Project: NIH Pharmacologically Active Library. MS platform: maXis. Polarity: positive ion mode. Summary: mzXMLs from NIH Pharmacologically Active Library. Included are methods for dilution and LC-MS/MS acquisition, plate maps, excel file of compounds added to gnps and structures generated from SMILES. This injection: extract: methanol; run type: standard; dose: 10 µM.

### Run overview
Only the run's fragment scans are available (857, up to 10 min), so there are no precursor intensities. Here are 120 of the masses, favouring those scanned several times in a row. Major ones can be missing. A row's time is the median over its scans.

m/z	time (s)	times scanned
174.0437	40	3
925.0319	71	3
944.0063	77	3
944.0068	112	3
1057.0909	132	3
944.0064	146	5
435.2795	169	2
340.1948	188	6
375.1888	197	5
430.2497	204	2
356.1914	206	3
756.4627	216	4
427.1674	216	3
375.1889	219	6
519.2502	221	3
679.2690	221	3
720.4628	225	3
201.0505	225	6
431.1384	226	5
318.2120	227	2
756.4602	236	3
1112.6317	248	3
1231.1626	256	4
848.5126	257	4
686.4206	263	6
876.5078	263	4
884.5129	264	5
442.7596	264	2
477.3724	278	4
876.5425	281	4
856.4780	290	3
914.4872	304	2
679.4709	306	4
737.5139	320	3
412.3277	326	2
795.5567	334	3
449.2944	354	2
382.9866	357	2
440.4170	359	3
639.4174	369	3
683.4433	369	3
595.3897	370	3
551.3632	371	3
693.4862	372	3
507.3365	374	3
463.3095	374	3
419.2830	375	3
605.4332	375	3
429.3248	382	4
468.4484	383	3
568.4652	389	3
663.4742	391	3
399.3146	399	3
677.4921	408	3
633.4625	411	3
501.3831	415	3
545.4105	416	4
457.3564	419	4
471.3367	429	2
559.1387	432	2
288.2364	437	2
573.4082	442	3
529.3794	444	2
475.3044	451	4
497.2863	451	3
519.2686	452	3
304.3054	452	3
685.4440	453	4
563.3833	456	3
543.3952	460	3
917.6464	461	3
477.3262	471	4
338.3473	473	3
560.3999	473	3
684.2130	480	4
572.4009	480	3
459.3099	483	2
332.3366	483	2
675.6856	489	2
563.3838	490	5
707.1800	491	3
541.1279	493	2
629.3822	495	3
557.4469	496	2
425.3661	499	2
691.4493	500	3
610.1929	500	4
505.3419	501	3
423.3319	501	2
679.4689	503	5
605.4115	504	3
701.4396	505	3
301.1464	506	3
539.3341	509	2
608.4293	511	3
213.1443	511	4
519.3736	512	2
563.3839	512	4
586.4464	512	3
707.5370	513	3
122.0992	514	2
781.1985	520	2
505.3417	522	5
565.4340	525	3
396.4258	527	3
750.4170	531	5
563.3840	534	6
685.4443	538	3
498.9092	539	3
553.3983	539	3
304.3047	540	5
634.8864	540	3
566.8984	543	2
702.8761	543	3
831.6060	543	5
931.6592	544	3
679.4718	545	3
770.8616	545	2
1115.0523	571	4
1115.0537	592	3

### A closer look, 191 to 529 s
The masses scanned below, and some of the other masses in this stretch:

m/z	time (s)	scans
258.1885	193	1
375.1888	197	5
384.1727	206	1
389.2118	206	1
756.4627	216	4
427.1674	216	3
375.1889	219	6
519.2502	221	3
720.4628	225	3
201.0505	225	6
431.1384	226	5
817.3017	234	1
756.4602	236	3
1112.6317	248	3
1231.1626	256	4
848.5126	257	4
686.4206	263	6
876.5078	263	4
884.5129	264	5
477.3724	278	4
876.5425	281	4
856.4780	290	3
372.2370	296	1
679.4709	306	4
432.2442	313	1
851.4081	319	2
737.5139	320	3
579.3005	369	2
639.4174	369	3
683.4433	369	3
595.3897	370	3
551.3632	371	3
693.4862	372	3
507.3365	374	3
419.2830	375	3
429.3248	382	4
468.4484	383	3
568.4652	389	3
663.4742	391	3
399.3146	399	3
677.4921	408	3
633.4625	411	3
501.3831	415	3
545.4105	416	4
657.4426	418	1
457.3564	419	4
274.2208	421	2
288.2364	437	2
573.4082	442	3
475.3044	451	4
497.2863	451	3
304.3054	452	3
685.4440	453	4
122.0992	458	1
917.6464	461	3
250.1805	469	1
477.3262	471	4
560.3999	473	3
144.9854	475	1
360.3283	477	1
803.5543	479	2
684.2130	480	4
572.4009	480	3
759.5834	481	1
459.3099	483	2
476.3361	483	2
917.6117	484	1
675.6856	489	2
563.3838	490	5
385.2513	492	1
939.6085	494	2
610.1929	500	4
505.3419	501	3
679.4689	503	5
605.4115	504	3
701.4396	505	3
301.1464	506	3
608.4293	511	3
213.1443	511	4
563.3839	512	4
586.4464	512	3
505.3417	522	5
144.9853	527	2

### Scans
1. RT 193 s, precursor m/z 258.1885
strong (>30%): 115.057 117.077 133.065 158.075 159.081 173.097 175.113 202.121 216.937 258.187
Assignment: Ion formula probably C17H24NO+. A better scan would help confirm this. Some main peaks are unassigned, so the spectrum may be mixed.

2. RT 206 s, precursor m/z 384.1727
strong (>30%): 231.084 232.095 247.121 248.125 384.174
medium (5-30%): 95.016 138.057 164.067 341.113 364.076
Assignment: [M+H]+ of C21H25N3O2S; probably Quetiapine, OCCOCCN1CCN(C2=Nc3ccccc3Sc3ccccc32)CC1 or a near isomer. A better scan would help confirm this.
Annotated peaks:
- 384.174 C21H26N3O2S+ (precursor)
- 247.121 C17H15N2+
- 231.084 C14H15OS+
- 138.057 C4H12NO2S+
- 95.016 C2H7O2S+
Ranked candidates for C21H25N3O2S [M+H]+:
- 26% Quetiapine, OCCOCCN1CCN(C2=Nc3ccccc3Sc3ccccc32)CC1
- 3% COCC(CO)N1CCN(C2=Nc3ccccc3Sc3ccccc32)CC1
- 71% other

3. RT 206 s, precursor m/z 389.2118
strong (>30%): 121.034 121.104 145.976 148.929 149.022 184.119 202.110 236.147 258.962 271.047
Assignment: Ion C21H29N2O5+, likely [M+H]+ of C21H28N2O5; structure open. A better scan would help confirm this.
Annotated peaks:
- 236.147 C10H22NO5+
- 149.022 C8H5O3+
Ranked candidates for C21H28N2O5 [M+H]+:
- 33% CC(NC(CCc1ccccc1)C(=O)O)C(=O)N1C(C(=O)O)CC2CCCC21
- 6% zabiciprilat, CC(NC(CCc1ccccc1)C(=O)O)C(=O)N1C2CCC(CC2)C1C(=O)O
- 61% other

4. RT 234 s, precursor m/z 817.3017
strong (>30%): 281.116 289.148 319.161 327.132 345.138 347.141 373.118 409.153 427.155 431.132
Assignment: Ion formula probably C40H51Cl2N4O10+. Another ion of the same compound would help confirm this.

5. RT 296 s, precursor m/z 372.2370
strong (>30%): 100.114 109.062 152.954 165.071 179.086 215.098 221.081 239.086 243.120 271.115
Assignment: Ion formula probably C26H30NO+. A better scan would help confirm this. Some main peaks are unassigned, so the spectrum may be mixed.

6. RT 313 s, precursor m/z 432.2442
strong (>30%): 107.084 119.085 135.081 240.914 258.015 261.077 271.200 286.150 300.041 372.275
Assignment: Ion formula probably C24H35ClN3O2+. Another ion of the same compound would help confirm this. Some main peaks are unassigned, so the spectrum may be mixed.

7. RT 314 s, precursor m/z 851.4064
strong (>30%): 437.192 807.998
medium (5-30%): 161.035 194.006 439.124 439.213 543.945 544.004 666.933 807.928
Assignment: Ion formula probably C48H60NaO12+. A better scan would help confirm this. Some main peaks are unassigned, so the spectrum may be mixed.

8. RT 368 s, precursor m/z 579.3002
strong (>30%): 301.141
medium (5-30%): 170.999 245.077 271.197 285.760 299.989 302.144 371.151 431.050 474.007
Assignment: Ion formula probably C32H44NaO8+. A better scan would help confirm this.
Annotated peaks:
- 371.151 C21H23O6+
- 245.077 C12H14NaO4+

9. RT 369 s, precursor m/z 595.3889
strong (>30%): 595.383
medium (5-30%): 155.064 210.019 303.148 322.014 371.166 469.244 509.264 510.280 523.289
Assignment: Ion formula probably C33H55O9+. A better scan would help confirm this.

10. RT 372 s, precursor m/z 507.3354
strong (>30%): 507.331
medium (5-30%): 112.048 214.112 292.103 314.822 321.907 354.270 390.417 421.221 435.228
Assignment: Ion formula probably C29H47O7+. A better scan would help confirm this.

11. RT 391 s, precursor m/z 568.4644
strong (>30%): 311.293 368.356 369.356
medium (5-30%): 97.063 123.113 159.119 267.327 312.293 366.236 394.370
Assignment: Ion formula probably C33H62NO6+. A better scan would help confirm this.

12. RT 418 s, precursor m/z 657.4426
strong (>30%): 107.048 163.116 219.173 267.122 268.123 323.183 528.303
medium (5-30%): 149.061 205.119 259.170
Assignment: Ion formula probably C39H61O8+. A better scan would help confirm this.

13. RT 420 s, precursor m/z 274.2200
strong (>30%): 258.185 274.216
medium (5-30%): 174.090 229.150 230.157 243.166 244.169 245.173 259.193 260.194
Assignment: Ion C18H28NO+, likely [M+H]+ of C18H27NO; structure open. A better scan would help confirm this.
Annotated peaks:
- 274.216 C18H28NO+ (precursor)
- 258.185 C17H24NO+ (CH4 lost)
- 244.169 C16H22NO+ (C2H6 lost)
- 174.090 C11H12NO+
Ranked candidates for C18H27NO [M+H]+:
- 20% 5,7-ditert-butyl-2-propan-2-yl-1,3-benzoxazole, CC(C)c1nc2cc(C(C)(C)C)cc(C(C)(C)C)c2o1
- 9% CC(C)(C)c1cc(C2=NCCC2)cc(C(C)(C)C)c1O (in silico)
- 71% other

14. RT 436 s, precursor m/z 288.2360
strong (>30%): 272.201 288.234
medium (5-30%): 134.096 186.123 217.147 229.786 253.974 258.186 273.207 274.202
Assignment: Ion formula probably C19H30NO+. A better scan would help confirm this.
Annotated peaks:
- 288.234 C19H30NO+ (precursor)
- 272.201 C18H26NO+ (CH4 lost)
- 258.186 C17H24NO+ (C2H6 lost)
- 134.096 C9H12N+

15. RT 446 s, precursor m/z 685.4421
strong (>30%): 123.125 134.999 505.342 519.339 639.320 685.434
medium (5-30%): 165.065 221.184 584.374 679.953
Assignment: Ion formula probably C42H63NaO4P+. Another ion of the same compound would help confirm this.

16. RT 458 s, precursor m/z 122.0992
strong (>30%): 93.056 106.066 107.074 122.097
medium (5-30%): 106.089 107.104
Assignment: Ion C8H12N+, likely [M+H]+ of C8H11N; structure open.
Annotated peaks:
- 122.097 C8H12N+ (precursor)
- 106.066 C7H8N+ (CH4 lost)
Ranked candidates for C8H11N [M+H]+:
- 17% N,N-Dimethylaniline, CN(C)c1ccccc1
- 83% other

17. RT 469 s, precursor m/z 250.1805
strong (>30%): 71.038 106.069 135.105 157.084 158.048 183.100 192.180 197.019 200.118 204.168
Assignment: Ion formula probably C15H24NO2+. Some main peaks are unassigned, so the spectrum may be mixed.

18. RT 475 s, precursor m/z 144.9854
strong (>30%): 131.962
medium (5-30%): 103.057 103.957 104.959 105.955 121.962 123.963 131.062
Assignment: Likely inorganic or metal-containing ion.

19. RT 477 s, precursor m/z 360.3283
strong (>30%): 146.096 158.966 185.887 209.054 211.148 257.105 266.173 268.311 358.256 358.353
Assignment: Ion formula probably C22H43NNaO+. Another ion of the same compound would help confirm this. Some main peaks are unassigned, so the spectrum may be mixed.

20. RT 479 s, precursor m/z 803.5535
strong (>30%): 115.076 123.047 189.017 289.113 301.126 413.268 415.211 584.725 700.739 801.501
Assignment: Ion formula probably C48H76NaO8+. A better scan would help confirm this. Some main peaks are unassigned, so the spectrum may be mixed.

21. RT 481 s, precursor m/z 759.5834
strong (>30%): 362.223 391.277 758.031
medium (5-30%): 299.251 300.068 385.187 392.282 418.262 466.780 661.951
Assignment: Ion formula probably C44H80NaO8+. A better scan would help confirm this. Some main peaks are unassigned, so the spectrum may be mixed.

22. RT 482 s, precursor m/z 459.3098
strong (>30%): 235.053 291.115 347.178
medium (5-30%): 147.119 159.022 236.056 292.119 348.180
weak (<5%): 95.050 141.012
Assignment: Ion formula probably C28H44O3P+. Class: Benzene and substituted derivatives.
Annotated peaks:
- 347.178 C20H28O3P+
- 291.115 C16H20O3P+

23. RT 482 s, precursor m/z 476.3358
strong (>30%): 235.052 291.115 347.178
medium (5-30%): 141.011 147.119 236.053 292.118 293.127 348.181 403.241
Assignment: Ion C28H47NO3P+, likely [M+NH4]+ of C28H43O3P; structure open.
Annotated peaks:
- 403.241 C24H36O3P+ (C4H11N lost)
- 347.178 C20H28O3P+
- 293.127 C16H22O3P+
- 291.115 C16H20O3P+
Ranked candidates for C28H43O3P [M+NH4]+:
- 41% bis(2,4-ditert-butylphenyl) hydrogen phosphite, CC(C)(C)c1ccc(OP(O)Oc2ccc(C(C)(C)C)cc2C(C)(C)C)c(C(C)(C)C)c1
- 59% other

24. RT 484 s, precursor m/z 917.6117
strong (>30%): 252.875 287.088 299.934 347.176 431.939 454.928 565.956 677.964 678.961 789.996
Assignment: Appears at about the same time as scan 23, and together they fit one molecule, C28H43O3P, as [M+NH4]+ there and [2M+H]+ here. Without that clue: Ion formula probably C56H85O10+. A better scan would help confirm this. Some main peaks are unassigned, so the spectrum may be mixed.

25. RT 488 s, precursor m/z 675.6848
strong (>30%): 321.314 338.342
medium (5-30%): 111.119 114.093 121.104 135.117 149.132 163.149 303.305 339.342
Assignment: A weak lead: FA 22:1 amide, C22H43NO, [2M+H]+. Another ion of the same compound would help confirm this.
Annotated peaks:
- 338.342 C22H44NO+
- 321.314 C22H41O+
- 303.305 C22H39+
- 163.149 C12H19+
- 149.132 C11H17+
- 135.117 C10H15+
- 114.093 C6H12NO+

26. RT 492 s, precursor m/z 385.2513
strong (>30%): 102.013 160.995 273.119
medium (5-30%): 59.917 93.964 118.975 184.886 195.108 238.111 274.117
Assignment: Ion formula probably C19H37N4S2+.
Annotated peaks:
- 273.119 C11H21N4S2+
Ranked candidates for C19H36N4S2 [M+H]+:
- 9% 6-(dioctylamino)-1H-1,3,5-triazine-2,4-dithione, CCCCCCCCN(CCCCCCCC)c1nc(=S)[nH]c(=S)[nH]1
- 6% 6-[bis(2-ethylhexyl)amino]-1H-1,3,5-triazine-2,4-dithione, CCCCC(CC)CN(CC(CC)CCCC)c1nc(=S)[nH]c(=S)[nH]1
- 85% other

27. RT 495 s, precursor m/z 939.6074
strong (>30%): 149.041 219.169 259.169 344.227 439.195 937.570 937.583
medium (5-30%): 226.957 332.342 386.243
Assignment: Ion formula probably C56H84NaO10+. Another ion of the same compound would help confirm this.

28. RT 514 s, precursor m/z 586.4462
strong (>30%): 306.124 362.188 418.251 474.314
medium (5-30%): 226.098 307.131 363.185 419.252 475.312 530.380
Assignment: Ion C36H61NO3P+, likely [M+H]+ of C36H60NO3P; structure open.
Annotated peaks:
- 530.380 C32H53NO3P+ (C4H8 lost)
- 474.314 C28H45NO3P+
- 418.251 C24H37NO3P+
- 362.188 C20H29NO3P+
Ranked candidates for C36H60NO3P [M+H]+:
- 11% CCCCN(CCCC)P(=O)(Oc1ccc(C(C)(C)C)cc1C(C)(C)C)Oc1ccc(C(C)(C)C)cc1C(C)(C)C (in silico)
- 3% CC(C)(C)c1cc(C(C)(C)C)c(OP(N)(=O)Oc2c(C(C)(C)C)cc(C(C)(C)C)cc2C(C)(C)C)c(C(C)(C)C)c1 (in silico)
- 86% other

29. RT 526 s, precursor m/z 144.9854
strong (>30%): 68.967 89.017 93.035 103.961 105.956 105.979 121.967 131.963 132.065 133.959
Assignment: Likely inorganic or metal-containing ion.

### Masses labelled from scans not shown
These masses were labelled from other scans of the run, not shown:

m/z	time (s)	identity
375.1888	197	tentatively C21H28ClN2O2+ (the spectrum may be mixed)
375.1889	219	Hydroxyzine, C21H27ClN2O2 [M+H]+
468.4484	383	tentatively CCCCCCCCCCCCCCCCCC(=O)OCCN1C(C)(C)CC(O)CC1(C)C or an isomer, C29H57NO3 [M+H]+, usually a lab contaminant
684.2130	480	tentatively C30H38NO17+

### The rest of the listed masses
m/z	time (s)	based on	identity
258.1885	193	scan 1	tentatively C17H24NO+ (the spectrum may be mixed)
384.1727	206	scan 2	likely Quetiapine or an isomer, C21H25N3O2S [M+H]+
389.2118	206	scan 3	probably C21H28N2O5 [M+H]+
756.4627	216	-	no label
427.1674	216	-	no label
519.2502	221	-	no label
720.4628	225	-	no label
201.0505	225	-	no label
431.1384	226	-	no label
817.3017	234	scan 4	tentatively C40H51Cl2N4O10+
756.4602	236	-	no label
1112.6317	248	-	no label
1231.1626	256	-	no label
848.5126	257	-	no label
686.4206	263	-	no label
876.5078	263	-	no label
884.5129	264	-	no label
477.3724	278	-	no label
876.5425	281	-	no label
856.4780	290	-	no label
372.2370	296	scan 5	tentatively C26H30NO+ (the spectrum may be mixed)
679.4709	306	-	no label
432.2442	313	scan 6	tentatively C24H35ClN3O2+ (the spectrum may be mixed)
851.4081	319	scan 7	tentatively C48H60NaO12+ (the spectrum may be mixed)
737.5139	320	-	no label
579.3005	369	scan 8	tentatively C32H44NaO8+
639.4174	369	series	likely an ethoxylated polymer, one of a series 44.026 Da apart in neutral mass
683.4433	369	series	likely an ethoxylated polymer, one of a series 44.026 Da apart in neutral mass
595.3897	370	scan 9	tentatively C33H55O9+, in a PEG-type series, so probably a contaminant
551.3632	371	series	likely an ethoxylated polymer, one of a series 44.026 Da apart in neutral mass
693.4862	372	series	likely an ethoxylated polymer, one of a series 44.026 Da apart in neutral mass
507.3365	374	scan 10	tentatively C29H47O7+, in a PEG-type series, so probably a contaminant
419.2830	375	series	likely an ethoxylated polymer, one of a series 44.026 Da apart in neutral mass
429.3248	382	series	likely an ethoxylated polymer, one of a series 44.026 Da apart in neutral mass
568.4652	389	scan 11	tentatively C33H62NO6+
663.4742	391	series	likely an ethoxylated polymer, one of a series 44.026 Da apart in neutral mass
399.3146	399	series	likely an ethoxylated polymer, one of a series 44.026 Da apart in neutral mass
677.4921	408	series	likely an ethoxylated polymer, one of a series 44.026 Da apart in neutral mass
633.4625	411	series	likely an ethoxylated polymer, one of a series 44.026 Da apart in neutral mass
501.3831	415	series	likely an ethoxylated polymer, one of a series 44.026 Da apart in neutral mass
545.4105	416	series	likely an ethoxylated polymer, one of a series 44.026 Da apart in neutral mass
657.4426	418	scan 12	tentatively C39H61O8+
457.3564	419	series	likely an ethoxylated polymer, one of a series 44.026 Da apart in neutral mass
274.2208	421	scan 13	probably C18H27NO [M+H]+
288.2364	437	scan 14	tentatively C19H30NO+
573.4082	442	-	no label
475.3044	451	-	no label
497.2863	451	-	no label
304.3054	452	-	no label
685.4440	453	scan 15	tentatively C42H63NaO4P+
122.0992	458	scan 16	probably C8H11N [M+H]+
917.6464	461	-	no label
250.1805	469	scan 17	tentatively C15H24NO2+ (the spectrum may be mixed)
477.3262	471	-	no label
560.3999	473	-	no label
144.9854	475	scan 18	probably an inorganic or metal-containing ion
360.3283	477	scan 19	tentatively C22H43NNaO+ (the spectrum may be mixed)
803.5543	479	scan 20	tentatively C48H76NaO8+ (the spectrum may be mixed)
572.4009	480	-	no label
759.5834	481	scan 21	tentatively C44H80NaO8+ (the spectrum may be mixed)
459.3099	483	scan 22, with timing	probably [M+H]+ of the molecule that gives 476.3361 (C28H43O3P)
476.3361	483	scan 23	probably C28H43O3P [M+NH4]+
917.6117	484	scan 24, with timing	tentatively C56H85O10+ (the spectrum may be mixed), though it may just be [2M+H]+ of the molecule that gives 476.3361 (C28H43O3P)
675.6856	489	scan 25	tentatively FA 22:1 amide, C22H43NO [2M+H]+, usually a lab contaminant
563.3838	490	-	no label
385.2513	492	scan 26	tentatively C19H37N4S2+
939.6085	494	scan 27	tentatively C56H84NaO10+
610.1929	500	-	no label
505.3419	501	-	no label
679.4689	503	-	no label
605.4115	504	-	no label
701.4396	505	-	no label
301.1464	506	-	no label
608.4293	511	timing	probably [M+Na]+ of the molecule that gives 586.4464 (C36H60NO3P)
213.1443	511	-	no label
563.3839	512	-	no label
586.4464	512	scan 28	probably C36H60NO3P [M+H]+
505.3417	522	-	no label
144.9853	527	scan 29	probably an inorganic or metal-containing ion

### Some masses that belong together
- At 483 s, 2 masses probably come from one molecule, C28H43O3P: 476.3361 [M+NH4]+ and 459.3099 [M+H]+.
- At 512 s, 2 masses probably come from one molecule, C36H60NO3P: 586.4464 [M+H]+ and 608.4293 [M+Na]+.